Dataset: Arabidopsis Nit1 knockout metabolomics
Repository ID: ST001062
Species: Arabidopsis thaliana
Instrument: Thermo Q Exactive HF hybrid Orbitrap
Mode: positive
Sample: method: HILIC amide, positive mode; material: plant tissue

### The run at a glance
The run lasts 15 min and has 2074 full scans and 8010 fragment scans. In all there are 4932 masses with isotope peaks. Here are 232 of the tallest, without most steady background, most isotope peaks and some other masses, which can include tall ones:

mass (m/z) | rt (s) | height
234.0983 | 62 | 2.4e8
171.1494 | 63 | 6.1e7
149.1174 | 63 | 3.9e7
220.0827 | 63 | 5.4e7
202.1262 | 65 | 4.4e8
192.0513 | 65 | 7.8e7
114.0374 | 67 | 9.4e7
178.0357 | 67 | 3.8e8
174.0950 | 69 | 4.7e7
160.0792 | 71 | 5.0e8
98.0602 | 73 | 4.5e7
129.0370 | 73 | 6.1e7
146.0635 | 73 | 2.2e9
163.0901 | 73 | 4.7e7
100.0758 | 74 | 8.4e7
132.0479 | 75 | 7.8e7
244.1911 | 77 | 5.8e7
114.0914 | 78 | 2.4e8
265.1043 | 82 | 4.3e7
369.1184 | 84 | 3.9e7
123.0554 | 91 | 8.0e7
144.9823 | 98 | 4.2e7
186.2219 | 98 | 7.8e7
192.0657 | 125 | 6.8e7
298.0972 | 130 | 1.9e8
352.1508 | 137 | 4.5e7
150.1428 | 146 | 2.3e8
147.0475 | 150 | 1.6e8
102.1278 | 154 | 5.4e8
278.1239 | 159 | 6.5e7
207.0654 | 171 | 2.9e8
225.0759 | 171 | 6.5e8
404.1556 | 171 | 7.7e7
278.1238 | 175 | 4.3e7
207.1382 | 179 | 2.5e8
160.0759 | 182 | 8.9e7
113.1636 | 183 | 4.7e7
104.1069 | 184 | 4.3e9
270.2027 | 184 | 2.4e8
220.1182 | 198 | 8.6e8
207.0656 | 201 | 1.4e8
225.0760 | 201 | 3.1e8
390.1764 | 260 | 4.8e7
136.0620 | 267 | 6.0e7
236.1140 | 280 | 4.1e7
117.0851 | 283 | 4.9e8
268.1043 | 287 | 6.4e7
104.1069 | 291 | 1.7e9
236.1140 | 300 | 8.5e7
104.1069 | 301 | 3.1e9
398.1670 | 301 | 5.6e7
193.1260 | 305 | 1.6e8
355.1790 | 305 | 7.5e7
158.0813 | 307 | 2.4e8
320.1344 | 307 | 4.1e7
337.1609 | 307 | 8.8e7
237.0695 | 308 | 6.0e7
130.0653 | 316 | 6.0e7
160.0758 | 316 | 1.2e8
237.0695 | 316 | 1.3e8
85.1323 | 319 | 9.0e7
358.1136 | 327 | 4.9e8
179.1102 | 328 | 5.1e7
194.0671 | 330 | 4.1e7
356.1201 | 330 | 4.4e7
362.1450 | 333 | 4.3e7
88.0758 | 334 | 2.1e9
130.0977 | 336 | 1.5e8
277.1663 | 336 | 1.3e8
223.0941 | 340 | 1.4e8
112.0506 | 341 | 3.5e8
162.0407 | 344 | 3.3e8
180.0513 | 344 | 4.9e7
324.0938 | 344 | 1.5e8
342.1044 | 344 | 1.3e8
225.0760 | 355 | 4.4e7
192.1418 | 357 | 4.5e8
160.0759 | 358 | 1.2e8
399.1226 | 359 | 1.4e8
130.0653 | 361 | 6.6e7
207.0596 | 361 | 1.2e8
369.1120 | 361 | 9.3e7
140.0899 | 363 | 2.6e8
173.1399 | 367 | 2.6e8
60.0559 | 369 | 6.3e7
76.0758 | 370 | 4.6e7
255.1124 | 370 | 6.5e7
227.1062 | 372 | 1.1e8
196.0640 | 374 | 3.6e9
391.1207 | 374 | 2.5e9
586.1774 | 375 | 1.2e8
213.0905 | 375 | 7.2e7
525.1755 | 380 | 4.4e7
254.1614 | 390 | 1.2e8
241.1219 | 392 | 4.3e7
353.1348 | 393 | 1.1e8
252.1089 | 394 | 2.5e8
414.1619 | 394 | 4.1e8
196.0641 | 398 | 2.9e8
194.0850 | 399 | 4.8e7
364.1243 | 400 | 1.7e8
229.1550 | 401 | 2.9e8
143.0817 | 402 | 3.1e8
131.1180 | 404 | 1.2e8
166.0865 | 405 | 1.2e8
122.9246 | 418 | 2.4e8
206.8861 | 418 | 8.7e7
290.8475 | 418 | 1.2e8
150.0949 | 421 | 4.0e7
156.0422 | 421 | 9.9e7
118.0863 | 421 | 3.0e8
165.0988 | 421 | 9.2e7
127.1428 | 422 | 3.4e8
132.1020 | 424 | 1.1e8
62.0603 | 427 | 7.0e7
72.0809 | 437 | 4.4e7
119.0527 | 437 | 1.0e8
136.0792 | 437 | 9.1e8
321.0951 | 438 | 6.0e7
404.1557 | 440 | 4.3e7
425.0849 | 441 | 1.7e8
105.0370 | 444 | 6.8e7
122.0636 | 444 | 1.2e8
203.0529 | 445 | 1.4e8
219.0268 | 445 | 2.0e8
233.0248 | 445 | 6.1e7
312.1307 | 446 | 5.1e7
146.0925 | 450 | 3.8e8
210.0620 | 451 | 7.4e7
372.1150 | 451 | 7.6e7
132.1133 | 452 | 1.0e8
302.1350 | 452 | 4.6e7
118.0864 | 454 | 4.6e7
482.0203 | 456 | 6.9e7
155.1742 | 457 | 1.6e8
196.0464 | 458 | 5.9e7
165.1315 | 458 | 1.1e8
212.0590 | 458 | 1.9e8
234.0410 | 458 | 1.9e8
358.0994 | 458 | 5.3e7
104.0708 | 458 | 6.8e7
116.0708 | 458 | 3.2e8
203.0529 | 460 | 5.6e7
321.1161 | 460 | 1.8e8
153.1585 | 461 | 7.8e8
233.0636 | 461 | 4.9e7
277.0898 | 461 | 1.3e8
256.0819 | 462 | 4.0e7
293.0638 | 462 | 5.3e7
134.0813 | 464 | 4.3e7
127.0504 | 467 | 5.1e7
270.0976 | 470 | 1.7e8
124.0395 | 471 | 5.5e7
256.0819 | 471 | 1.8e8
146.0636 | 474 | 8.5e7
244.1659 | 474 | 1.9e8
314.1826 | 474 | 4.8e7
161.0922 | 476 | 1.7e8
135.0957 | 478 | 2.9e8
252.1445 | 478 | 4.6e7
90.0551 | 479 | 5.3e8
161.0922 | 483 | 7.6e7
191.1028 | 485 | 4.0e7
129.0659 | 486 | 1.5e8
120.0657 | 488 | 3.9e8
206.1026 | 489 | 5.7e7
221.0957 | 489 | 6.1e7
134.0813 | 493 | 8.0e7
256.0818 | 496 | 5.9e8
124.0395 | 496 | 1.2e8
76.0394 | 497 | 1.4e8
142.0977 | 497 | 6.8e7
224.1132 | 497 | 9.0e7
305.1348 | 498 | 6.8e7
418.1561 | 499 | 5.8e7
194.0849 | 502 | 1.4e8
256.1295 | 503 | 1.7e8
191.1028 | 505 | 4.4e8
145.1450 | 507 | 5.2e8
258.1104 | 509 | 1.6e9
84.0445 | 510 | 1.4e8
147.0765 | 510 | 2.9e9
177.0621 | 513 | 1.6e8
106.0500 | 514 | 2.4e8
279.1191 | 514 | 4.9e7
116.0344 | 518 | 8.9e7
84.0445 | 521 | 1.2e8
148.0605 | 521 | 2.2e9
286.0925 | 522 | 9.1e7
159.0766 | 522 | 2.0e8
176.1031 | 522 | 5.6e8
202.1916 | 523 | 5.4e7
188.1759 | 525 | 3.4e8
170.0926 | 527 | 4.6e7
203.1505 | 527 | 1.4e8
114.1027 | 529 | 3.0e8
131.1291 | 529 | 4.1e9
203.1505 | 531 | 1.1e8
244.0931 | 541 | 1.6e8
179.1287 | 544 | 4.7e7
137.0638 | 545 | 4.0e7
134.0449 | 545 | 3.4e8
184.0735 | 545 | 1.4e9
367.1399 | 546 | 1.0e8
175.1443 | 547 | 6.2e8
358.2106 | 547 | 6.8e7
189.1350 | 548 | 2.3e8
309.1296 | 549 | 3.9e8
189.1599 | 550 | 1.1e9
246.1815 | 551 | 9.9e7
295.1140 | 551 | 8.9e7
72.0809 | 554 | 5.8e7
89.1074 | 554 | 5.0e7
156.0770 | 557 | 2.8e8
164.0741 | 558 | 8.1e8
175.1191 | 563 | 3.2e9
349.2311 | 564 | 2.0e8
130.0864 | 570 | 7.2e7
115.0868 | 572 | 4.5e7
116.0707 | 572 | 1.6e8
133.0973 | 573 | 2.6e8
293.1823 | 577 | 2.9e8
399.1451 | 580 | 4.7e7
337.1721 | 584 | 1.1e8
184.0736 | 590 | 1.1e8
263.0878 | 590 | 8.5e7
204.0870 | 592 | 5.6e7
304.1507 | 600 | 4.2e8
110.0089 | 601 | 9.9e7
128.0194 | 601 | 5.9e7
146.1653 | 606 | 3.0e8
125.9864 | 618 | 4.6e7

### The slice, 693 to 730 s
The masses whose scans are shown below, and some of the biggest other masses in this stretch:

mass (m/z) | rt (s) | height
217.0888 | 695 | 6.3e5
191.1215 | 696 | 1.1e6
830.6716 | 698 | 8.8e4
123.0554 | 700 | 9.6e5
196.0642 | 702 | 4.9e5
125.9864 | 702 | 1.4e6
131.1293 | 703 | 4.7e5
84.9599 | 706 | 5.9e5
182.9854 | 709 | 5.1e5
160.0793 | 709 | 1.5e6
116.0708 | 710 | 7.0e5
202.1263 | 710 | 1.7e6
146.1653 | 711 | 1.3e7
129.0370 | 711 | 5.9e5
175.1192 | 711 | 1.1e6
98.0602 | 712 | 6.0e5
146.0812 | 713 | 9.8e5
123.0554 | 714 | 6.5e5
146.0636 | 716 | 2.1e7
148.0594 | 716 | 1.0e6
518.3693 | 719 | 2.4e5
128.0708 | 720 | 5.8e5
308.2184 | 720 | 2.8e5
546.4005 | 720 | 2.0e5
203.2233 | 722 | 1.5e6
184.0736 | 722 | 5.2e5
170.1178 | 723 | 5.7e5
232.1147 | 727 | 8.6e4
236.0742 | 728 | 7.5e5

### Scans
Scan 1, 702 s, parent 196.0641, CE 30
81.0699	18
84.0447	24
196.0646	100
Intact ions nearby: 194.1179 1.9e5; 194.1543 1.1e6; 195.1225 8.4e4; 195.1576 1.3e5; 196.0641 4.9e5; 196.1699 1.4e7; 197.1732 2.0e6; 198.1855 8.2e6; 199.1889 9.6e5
Ion C6H14NO4S+, likely [M+H]+ of C6H13NO4S; structure open. Confidence 0.84. The spectrum may be mixed.
Structure candidates for C6H13NO4S [M+H]+, most likely first:
- MES, O=S(=O)(O)CCN1CCOCC1 0.14
- (cyclohexylamino) hydrogen sulfate, O=S(=O)(O)ONC1CCCCC1 0.03
- something else 0.83
Assigned peaks:
- 196.0646 = C6H14NO4S+ (precursor)
- 84.0447 = C4H6NO+
- 81.0699 = C6H9+

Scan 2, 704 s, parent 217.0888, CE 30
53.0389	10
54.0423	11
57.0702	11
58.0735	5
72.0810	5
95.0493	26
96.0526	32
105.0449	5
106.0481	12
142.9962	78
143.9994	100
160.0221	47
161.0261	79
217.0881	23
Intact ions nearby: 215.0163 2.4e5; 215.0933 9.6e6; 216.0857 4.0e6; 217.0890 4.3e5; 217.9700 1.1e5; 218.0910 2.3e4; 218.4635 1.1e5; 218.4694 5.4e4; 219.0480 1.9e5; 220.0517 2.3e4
Probably not a sample metabolite as such: magnesium adduct ion, MgC4H16N3O4Na+. Confidence 0.55.

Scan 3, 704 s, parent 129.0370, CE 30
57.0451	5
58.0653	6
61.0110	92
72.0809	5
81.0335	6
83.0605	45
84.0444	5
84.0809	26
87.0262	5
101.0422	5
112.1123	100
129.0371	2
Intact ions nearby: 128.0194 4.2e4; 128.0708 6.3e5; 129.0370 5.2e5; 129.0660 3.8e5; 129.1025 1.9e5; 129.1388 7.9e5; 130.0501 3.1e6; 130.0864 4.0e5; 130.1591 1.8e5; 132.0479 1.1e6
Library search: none. No confident formula. By mass alone: 83.0605 C4H7N2+, 81.0335 C5H5O+. The spectrum may be mixed.

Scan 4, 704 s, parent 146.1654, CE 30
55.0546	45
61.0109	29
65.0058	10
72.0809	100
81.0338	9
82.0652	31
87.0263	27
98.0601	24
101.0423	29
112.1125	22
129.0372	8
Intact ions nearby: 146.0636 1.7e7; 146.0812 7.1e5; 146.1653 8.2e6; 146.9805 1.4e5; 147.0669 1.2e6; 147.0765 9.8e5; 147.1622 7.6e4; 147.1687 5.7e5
[M+H]+ of C7H19N3; best candidate, uncertain: spermidine, NCCCCNCCCN. The spectrum may be mixed.

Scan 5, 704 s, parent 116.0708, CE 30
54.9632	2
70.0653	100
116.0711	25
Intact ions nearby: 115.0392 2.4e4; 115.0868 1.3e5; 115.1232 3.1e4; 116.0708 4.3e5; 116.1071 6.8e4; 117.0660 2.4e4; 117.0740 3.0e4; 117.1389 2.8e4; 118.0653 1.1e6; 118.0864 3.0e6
Ion C5H10NO2+, likely [M+H]+ of C5H9NO2; structure open. A better scan would help confirm this. Confidence 0.73.
Structure candidates for C5H9NO2 [M+H]+, most likely first:
- Proline, O=C(O)C1CCCN1 0.32
- something else 0.68
Assigned peaks:
- 116.0711 = C5H10NO2+ (precursor)
- 70.0653 = C4H8N+ (CH2O2 lost)

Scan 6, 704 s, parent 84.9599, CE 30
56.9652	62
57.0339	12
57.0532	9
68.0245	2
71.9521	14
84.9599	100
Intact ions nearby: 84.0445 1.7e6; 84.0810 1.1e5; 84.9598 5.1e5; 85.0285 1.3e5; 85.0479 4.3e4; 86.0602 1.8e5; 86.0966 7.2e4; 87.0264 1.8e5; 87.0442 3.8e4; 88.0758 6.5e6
Reads as inorganic or metal-containing ion. Confidence 0.80.

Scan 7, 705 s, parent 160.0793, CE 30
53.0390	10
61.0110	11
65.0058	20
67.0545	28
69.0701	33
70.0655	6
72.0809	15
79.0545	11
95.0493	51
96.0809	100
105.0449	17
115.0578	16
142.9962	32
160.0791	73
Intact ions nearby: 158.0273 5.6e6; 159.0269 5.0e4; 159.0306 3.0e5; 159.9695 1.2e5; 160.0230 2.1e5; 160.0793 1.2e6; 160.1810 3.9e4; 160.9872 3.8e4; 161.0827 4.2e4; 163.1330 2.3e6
[M+H]+ of C7H13NOS; best candidate, uncertain: 6-methylsulfinylhexanenitrile, C[S+]([O-])CCCCCC#N. Confidence 0.51.
Structure candidates for C7H13NOS [M+H]+, most likely first:
- 6-methylsulfinylhexanenitrile, C[S+]([O-])CCCCCC#N 0.51
- 6-(methylthio)hexanenitrile oxide, CSCCCCCC#[N+][O-] 0.07
- something else 0.42
Assigned peaks:
- 160.0791 = C7H14NOS+ (precursor)
- 115.0578 = C6H11S+ (CH3NO lost)
- 96.0809 = C6H10N+ (CH4OS lost)
- 95.0493 = C6H7O+
- 79.0545 = C6H7+
- 72.0809 = C4H10N+ (C3H4OS lost)
- 70.0655 = C4H8N+ (C3H6OS lost)
- 69.0701 = C5H9+ (C2H5NOS lost)
- 67.0545 = C5H7+ (C2H7NOS lost)
- 65.0058 = CH5OS+ (C6H9N lost)
- 61.0110 = C2H5S+ (C5H9NO lost)
- 53.0390 = C4H5+ (C3H9NOS lost)

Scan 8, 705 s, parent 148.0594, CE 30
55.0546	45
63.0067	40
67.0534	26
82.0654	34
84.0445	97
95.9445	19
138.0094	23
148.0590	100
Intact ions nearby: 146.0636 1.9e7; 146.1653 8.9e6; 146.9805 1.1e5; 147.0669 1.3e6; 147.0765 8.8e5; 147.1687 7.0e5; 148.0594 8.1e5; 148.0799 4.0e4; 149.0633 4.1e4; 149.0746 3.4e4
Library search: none. No confident formula. By mass alone: 84.0445 C4H6NO+, 82.0654 C5H8N+. Possible markers: 84.0445 (glutamate or glutamine fragment).

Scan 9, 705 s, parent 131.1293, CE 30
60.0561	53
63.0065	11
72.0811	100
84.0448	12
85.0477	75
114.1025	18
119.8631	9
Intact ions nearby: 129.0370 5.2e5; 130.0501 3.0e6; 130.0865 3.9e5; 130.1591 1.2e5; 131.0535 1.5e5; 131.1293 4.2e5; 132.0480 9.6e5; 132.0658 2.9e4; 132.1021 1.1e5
[M+H]+ of C5H14N4; best candidate, uncertain: Agmatine, N=C(N)NCCCCN. Confidence 0.69.
Structure candidates for C5H14N4 [M+H]+, most likely first:
- Agmatine, N=C(N)NCCCCN 0.69
- something else 0.31
Assigned peaks:
- 114.1025 = C5H12N3+ (NH3 lost)
- 72.0811 = C4H10N+ (CH5N3 lost)

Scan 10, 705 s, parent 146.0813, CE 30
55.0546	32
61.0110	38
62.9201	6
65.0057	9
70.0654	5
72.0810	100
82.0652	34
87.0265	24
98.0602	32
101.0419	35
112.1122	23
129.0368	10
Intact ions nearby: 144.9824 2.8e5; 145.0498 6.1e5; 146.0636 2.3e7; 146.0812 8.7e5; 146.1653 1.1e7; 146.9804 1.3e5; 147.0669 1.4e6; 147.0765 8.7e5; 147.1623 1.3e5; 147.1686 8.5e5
Ion C6H12NO3+, likely [M+H]+ of C6H11NO3; structure open. Confidence 0.88. Class: Carboxylic acids and derivatives. The spectrum may be mixed.
Structure candidates for C6H11NO3 [M+H]+, most likely first:
- 2-formamido-3-methylbutanoic acid, CC(C)C(NC=O)C(=O)O 0.07
- 3-amino-4-methyl-2-oxopentanoic acid, CC(C)C(N)C(=O)C(=O)O 0.05
- N-Isobutyrylglycine, CC(C)C(=O)NCC(=O)O 0.04
- something else 0.84
Assigned peaks:
- 98.0602 = C5H8NO+ (CH4O2 lost)
- 82.0652 = C5H8N+ (CH2O2 + H2O lost)
- 72.0810 = C4H10N+ (C2H2O3 lost)
- 70.0654 = C4H8N+ (C2H4O3 lost)
- 55.0546 = C4H7+ (C2H5NO3 lost)

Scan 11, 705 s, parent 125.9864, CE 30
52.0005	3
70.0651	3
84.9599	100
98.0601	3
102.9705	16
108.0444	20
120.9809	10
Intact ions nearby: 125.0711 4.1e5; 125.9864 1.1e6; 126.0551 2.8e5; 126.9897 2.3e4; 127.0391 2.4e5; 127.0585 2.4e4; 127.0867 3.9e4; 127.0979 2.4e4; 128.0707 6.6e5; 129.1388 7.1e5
Probably not a sample metabolite as such: calcium adduct ion, CaC3H4NO2+. Confidence 0.65.

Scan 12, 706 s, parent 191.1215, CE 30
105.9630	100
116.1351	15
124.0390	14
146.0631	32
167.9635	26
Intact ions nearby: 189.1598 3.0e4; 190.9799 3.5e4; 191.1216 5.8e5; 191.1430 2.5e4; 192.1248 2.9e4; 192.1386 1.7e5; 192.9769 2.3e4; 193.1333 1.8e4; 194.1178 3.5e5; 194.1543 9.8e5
Reads as inorganic or metal-containing ion. A better scan would help confirm this. Confidence 0.78.

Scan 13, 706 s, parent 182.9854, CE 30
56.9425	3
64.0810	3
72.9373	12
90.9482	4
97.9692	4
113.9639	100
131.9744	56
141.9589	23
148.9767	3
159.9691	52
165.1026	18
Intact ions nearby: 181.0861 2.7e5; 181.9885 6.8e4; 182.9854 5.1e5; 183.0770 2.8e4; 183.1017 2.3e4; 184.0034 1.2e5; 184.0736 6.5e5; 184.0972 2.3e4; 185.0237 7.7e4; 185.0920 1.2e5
Reads as inorganic or metal-containing ion. Confidence 0.80.

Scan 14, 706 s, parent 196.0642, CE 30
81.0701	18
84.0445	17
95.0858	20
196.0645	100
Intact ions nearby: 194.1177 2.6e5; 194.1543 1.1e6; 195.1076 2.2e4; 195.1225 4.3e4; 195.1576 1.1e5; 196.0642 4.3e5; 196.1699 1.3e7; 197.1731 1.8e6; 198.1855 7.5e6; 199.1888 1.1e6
Tentative composition C6H14NO4S+. A better scan would help confirm this. Confidence 0.87. The spectrum may be mixed.
Assigned peaks:
- 196.0645 = C6H14NO4S+ (precursor)
- 84.0445 = C4H6NO+
- 81.0701 = C6H9+

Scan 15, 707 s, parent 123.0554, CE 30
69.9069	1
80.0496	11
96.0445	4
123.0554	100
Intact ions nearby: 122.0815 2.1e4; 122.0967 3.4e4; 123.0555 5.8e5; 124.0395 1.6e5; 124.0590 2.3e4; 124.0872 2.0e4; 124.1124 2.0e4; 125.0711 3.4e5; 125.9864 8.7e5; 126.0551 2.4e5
Tentatively Nicotinamide, NC(=O)c1cccnc1 or a related isomer (C6H6N2O, [M+H]+). Confidence 0.52.
Structure candidates for C6H6N2O [M+H]+, most likely first:
- Nicotinamide, NC(=O)c1cccnc1 0.48
- Isonicotinamide, NC(=O)c1ccncc1 0.20
- something else 0.32
Assigned peaks:
- 123.0554 = C6H7N2O+ (precursor)
- 96.0445 = C5H6NO+ (HCN lost)
- 80.0496 = C5H6N+ (HNCO lost)

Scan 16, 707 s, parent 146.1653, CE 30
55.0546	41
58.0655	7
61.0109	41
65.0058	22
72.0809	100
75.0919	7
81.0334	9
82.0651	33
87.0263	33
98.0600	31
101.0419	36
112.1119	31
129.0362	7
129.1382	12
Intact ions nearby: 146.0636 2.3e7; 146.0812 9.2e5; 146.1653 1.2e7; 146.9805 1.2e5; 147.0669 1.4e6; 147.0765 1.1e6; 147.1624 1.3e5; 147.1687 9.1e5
[M+H]+ of C7H19N3; best candidate, uncertain: spermidine, NCCCCNCCCN. Much of the strong signal is not assigned to this ion. The spectrum may be mixed.

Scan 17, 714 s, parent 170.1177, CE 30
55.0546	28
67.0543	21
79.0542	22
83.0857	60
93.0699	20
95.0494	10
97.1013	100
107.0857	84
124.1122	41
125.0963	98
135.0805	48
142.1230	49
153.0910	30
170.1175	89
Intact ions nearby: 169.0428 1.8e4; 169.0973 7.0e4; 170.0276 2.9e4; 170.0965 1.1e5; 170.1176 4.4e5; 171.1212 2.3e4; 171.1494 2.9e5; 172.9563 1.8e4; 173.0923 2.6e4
Ion formula C9H16NO2+; adduct and structure open. Confidence 1.00.
Structure candidates for C9H17NO3 [M+H-H2O]+, most likely first:
- 9-amino-9-oxononanoic acid, NC(=O)CCCCCCCC(=O)O 0.10
- something else 0.90
Assigned peaks:
- 170.1175 = C9H16NO2+ (precursor)
- 153.0910 = C9H13O2+ (NH3 lost)
- 142.1230 = C8H16NO+ (CO lost)
- 135.0805 = C9H11O+ (H2O + NH3 lost)
- 125.0963 = C8H13O+ (CH3NO lost)
- 124.1122 = C8H14N+ (CH2O2 lost)
- 107.0857 = C8H11+ (CH5NO2 lost)
- 97.1013 = C7H13+ (C2H3NO2 lost)
- 95.0494 = C6H7O+ (C3H9NO lost)
- 93.0699 = C7H9+ (C2H7NO2 lost)
- 83.0857 = C6H11+ (C3H5NO2 lost)
- 79.0542 = C6H7+ (C3H9NO2 lost)
- 67.0543 = C5H7+ (C4H9NO2 lost)
- 55.0546 = C4H7+ (C5H9NO2 lost)

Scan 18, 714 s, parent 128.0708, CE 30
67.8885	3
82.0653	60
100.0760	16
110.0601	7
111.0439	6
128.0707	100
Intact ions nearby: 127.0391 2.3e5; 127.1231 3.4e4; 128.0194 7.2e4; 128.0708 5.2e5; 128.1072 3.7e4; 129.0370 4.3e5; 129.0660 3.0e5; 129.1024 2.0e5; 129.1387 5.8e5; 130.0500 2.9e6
Ion C6H10NO2+, likely [M+H]+ of C6H9NO2; structure open. Confidence 0.87. Class: Carboxylic acids and derivatives.
Structure candidates for C6H9NO2 [M+H]+, most likely first:
- 3-hydroxy-1-methyl-3,4-dihydropyridin-2-one, CN1C=CCC(O)C1=O 0.08
- 3-amino-3-propylcyclopropane-1,2-dione, CCCC1(N)C(=O)C1=O 0.03
- something else 0.89
Assigned peaks:
- 128.0707 = C6H10NO2+ (precursor)
- 111.0439 = C6H7O2+ (NH3 lost)
- 110.0601 = C6H8NO+ (H2O lost)
- 100.0760 = C5H10NO+ (CO lost)
- 82.0653 = C5H8N+ (CH2O2 lost)

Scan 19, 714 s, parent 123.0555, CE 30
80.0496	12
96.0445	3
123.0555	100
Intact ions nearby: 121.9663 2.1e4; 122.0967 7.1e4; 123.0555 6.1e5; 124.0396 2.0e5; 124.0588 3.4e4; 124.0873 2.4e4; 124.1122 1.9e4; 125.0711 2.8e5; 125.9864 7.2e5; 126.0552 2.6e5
[M+H]+ of C6H6N2O: Nicotinamide, NC(=O)c1cccnc1. Confidence 0.93.
Structure candidates for C6H6N2O [M+H]+, most likely first:
- Nicotinamide, NC(=O)c1cccnc1 0.93
- Isonicotinamide, NC(=O)c1ccncc1 0.04
- something else 0.03
Assigned peaks:
- 123.0555 = C6H7N2O+ (precursor)
- 96.0445 = C5H6NO+ (HCN lost)
- 80.0496 = C5H6N+ (HNCO lost)

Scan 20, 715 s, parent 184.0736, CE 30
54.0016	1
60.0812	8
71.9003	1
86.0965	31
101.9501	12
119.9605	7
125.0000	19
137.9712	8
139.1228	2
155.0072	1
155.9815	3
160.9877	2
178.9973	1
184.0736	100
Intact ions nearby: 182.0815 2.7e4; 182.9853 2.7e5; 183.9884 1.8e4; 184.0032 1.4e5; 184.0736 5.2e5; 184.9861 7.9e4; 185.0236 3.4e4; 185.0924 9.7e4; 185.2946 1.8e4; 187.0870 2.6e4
[M]+ of C5H15NO4P: Phosphocholine, C[N+](C)(C)CCOP(=O)([O-])O. Confidence 0.98.
Structure candidates for C5H14NO4P [M]+, most likely first:
- Phosphocholine, C[N+](C)(C)CCOP(=O)([O-])O 0.98
- something else 0.02
Assigned peaks:
- 184.0736 = C5H15NO4P+ (precursor)
- 125.0000 = C2H6O4P+ (C3H9N lost)
- 86.0965 = C5H12N+ (H3PO4 lost)
- 60.0812 = C3H10N+ protonated trimethylamine

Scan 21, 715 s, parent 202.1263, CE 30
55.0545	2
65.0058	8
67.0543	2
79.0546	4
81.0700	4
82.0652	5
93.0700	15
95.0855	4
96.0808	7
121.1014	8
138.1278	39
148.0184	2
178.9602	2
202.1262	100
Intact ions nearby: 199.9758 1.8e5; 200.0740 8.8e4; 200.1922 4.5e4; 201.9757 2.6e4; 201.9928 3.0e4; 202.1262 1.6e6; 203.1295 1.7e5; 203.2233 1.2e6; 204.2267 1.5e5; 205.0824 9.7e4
[M+H]+ of C10H19NOS. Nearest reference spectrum 9-methanesulfinylnonanenitrile, CS(=O)CCCCCCCCC#N; the fit is partial, so an isomer is as likely.
Assigned peaks:
- 202.1262 = C10H20NOS+ (precursor)
- 138.1278 = C9H16N+ (CH4OS lost)
- 121.1014 = C9H13+
- 96.0808 = C6H10N+ (C4H10OS lost)
- 95.0855 = C7H11+ (C3H9NOS lost)
- 93.0700 = C7H9+
- 82.0652 = C5H8N+ (C5H12OS lost)
- 81.0700 = C6H9+ (C4H11NOS lost)
- 79.0546 = C6H7+

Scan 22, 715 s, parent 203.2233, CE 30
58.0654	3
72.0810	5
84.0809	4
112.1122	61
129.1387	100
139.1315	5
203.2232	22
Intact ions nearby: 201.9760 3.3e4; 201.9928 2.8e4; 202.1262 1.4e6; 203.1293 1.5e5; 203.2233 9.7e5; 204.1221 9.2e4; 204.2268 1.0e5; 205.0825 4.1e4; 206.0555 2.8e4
Neutral formula C10H26N4 ([M+H]+); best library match Spermine, SMILES C(CCCNCCCN)NCCCN.
Assigned peaks:
- 203.2232 = C10H27N4+ (precursor)
- 129.1387 = C7H17N2+ from *CCCCNCCCN
- 84.0809 = C5H10N+
- 72.0810 = C4H10N+ (C6H17N3 lost)
- 58.0654 = C3H8N+ (C7H19N3 lost)

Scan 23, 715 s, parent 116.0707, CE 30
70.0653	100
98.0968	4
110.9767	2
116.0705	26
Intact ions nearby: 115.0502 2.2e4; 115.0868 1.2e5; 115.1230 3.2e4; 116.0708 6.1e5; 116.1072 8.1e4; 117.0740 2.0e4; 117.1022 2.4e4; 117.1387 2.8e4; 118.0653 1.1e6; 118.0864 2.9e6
Ion formula C5H10NO2+; adduct and structure open. May be an in-source fragment. Confidence 1.00.
Assigned peaks:
- 116.0705 = C5H10NO2+ (precursor)
- 70.0653 = C4H8N+ (CH2O2 lost)

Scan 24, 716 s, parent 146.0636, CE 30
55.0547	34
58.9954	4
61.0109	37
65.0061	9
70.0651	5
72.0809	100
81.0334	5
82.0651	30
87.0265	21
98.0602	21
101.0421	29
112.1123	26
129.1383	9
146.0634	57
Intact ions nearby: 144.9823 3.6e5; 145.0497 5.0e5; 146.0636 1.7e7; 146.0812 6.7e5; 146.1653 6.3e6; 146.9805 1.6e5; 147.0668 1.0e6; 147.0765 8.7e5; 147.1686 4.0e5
Ion formula C6H12NOS+; adduct and structure open. Confidence 1.00.
Assigned peaks:
- 146.0634 = C6H12NOS+ (precursor)
- 101.0421 = C5H9S+ (CH3NO lost)
- 98.0602 = C5H8NO+ (CH4S lost)
- 87.0265 = C4H7S+ (C2H5NO lost)
- 82.0651 = C5H8N+ (CH4OS lost)
- 81.0334 = C5H5O+
- 72.0809 = C4H10N+ (C2H2OS lost)
- 70.0651 = C4H8N+ (C2H4OS lost)
- 65.0061 = CH5OS+ (C5H7N lost)
- 61.0109 = C2H5S+ (C4H7NO lost)
- 58.9954 = C2H3S+ (C4H9NO lost)
- 55.0547 = C4H7+ (C2H5NOS lost)

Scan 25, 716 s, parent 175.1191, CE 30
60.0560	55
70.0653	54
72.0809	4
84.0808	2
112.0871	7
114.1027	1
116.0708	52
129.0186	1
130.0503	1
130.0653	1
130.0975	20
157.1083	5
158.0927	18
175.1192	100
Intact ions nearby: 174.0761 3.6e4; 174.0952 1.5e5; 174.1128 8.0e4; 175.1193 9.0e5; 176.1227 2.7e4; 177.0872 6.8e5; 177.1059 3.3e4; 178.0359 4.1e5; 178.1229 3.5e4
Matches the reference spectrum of Arginine. Formula C6H14N4O2, ion [M+H]+, structure NC(N)=NCCCC(N)C(=O)O.
Assigned peaks:
- 175.1192 = C6H15N4O2+ (precursor)
- 158.0927 = C6H12N3O2+ (NH3 lost)
- 157.1083 = C6H13N4O+ (H2O lost)
- 130.0975 = C5H12N3O+ (CH3NO lost)
- 116.0708 = C5H10NO2+ from *CCCC(N)C(=O)O
- 114.1027 = C5H12N3+ (CH3NO2 lost)
- 112.0871 = C5H10N3+ (CH5NO2 lost)
- 72.0809 = C4H10N+ (C2H5N3O2 lost)
- 70.0653 = C4H8N+ (C2H7N3O2 lost)

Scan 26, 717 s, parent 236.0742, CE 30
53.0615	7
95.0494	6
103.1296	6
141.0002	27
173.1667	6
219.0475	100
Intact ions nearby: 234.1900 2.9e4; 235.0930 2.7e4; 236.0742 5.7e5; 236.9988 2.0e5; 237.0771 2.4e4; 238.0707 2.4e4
[M+NH4]+ of C12H10O2S: Diphenylsulfone, O=S(=O)(c1ccccc1)c1ccccc1. Confidence 0.95.
Structure candidates for C12H10O2S [M+NH4]+, most likely first:
- Diphenylsulfone, O=S(=O)(c1ccccc1)c1ccccc1 0.95
- something else 0.05
Assigned peaks:
- 219.0475 = C12H11O2S+ (NH3 lost)
- 141.0002 = C6H5O2S+ from *S(=O)(=O)c1ccccc1
- 95.0494 = C6H7O+ (C6H7NOS lost)

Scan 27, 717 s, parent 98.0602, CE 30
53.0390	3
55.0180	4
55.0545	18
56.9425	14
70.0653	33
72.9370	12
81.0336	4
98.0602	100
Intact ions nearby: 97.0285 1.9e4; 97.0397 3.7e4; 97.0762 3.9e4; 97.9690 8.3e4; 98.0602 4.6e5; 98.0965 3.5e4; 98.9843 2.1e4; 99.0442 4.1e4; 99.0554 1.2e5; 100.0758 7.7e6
Ion formula C5H8NO+; adduct and structure open. Confidence 1.00.
Assigned peaks:
- 98.0602 = C5H8NO+ (precursor)
- 81.0336 = C5H5O+ (NH3 lost)
- 70.0653 = C4H8N+ (CO lost)
- 55.0545 = C4H7+ (HNCO lost)
- 55.0180 = C3H3O+ (C2H5N lost)
- 53.0390 = C4H5+ (CH3NO lost)

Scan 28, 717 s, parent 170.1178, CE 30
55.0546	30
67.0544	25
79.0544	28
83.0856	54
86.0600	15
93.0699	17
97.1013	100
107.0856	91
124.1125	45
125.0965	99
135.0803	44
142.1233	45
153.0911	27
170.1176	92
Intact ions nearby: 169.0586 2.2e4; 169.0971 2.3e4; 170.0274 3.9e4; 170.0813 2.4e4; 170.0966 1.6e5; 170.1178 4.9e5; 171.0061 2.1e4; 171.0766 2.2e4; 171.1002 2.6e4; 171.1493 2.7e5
Ion formula C9H16NO2+; adduct and structure open. Confidence 1.00.
Structure candidates for C9H17NO3 [M+H-H2O]+, most likely first:
- 9-amino-9-oxononanoic acid, NC(=O)CCCCCCCC(=O)O 0.10
- something else 0.90
Assigned peaks:
- 170.1176 = C9H16NO2+ (precursor)
- 153.0911 = C9H13O2+ (NH3 lost)
- 142.1233 = C8H16NO+ (CO lost)
- 135.0803 = C9H11O+ (H2O + NH3 lost)
- 125.0965 = C8H13O+ (CH3NO lost)
- 124.1125 = C8H14N+ (CH2O2 lost)
- 107.0856 = C8H11+ (CH5NO2 lost)
- 97.1013 = C7H13+ (C2H3NO2 lost)
- 93.0699 = C7H9+ (C2H7NO2 lost)
- 86.0600 = C4H8NO+ (C5H8O lost)
- 83.0856 = C6H11+ (C3H5NO2 lost)
- 79.0544 = C6H7+ (C3H9NO2 lost)
- 67.0544 = C5H7+ (C4H9NO2 lost)
- 55.0546 = C4H7+ (C5H9NO2 lost)

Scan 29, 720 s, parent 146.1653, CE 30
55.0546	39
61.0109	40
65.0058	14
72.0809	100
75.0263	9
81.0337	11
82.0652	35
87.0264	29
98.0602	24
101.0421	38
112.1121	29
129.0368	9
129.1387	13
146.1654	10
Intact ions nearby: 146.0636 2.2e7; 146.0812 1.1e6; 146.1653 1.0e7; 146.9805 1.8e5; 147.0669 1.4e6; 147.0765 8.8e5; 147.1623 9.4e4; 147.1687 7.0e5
[M+H]+ of C7H19N3; best candidate, uncertain: spermidine, NCCCCNCCCN. Much of the strong signal is not assigned to this ion. The spectrum may be mixed.

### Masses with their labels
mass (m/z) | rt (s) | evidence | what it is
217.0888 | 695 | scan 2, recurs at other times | probably a magnesium adduct ion (perhaps background, or a peak's tail)
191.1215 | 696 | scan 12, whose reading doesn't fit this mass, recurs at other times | unassigned (perhaps background, or a peak's tail)
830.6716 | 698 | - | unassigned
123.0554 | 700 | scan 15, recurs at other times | tentatively Nicotinamide or an isomer, C6H6N2O [M+H]+ (perhaps background, or a peak's tail)
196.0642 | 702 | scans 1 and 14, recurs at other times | probably C6H13NO4S [M+H]+ (the spectrum may be mixed) (perhaps background, or a peak's tail)
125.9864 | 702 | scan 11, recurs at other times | probably a calcium adduct ion (perhaps background, or a peak's tail)
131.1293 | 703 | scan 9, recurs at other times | tentatively Agmatine, C5H14N4 [M+H]+ (perhaps background, or a peak's tail)
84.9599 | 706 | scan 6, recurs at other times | probably an inorganic or metal-containing ion (perhaps background, or a peak's tail)
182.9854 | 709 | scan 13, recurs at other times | probably an inorganic or metal-containing ion (perhaps background, or a peak's tail)
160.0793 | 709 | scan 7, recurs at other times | tentatively 6-methylsulfinylhexanenitrile, C7H13NOS [M+H]+ (perhaps background, or a peak's tail)
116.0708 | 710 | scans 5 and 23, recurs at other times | probably C5H9NO2 [M+H]+ (perhaps background, or a peak's tail)
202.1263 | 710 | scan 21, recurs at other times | tentatively 9-methanesulfinylnonanenitrile or an isomer, C10H19NOS [M+H]+ (perhaps background, or a peak's tail)
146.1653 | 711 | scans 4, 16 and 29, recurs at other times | tentatively spermidine, C7H19N3 [M+H]+ (the spectrum may be mixed) (perhaps background, or a peak's tail)
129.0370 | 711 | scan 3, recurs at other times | unassigned (perhaps background, or a peak's tail)
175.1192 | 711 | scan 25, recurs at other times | putatively Arginine, C6H14N4O2 [M+H]+ (perhaps background, or a peak's tail)
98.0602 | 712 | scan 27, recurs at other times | C5H8NO+ (perhaps background, or a peak's tail)
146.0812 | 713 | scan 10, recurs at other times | probably C6H11NO3 [M+H]+ (the spectrum may be mixed) (perhaps background, or a peak's tail)
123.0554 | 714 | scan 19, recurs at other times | Nicotinamide, C6H6N2O [M+H]+ (perhaps background, or a peak's tail)
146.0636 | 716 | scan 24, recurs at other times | C6H12NOS+ (perhaps background, or a peak's tail)
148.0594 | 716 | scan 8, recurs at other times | unassigned (perhaps background, or a peak's tail)
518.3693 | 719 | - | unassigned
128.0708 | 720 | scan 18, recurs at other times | probably C6H9NO2 [M+H]+ (perhaps background, or a peak's tail)
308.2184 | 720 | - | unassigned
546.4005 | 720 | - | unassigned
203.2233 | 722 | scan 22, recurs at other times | putatively Spermine, C10H26N4 [M+H]+ (perhaps background, or a peak's tail)
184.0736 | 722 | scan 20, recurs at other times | Phosphocholine, C5H15NO4P [M]+ (perhaps background, or a peak's tail)
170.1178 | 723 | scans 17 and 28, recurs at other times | C9H16NO2+ (perhaps background, or a peak's tail)
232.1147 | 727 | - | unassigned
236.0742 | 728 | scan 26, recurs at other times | Diphenylsulfone, C12H10O2S [M+NH4]+, usually a lab contaminant (perhaps background, or a peak's tail)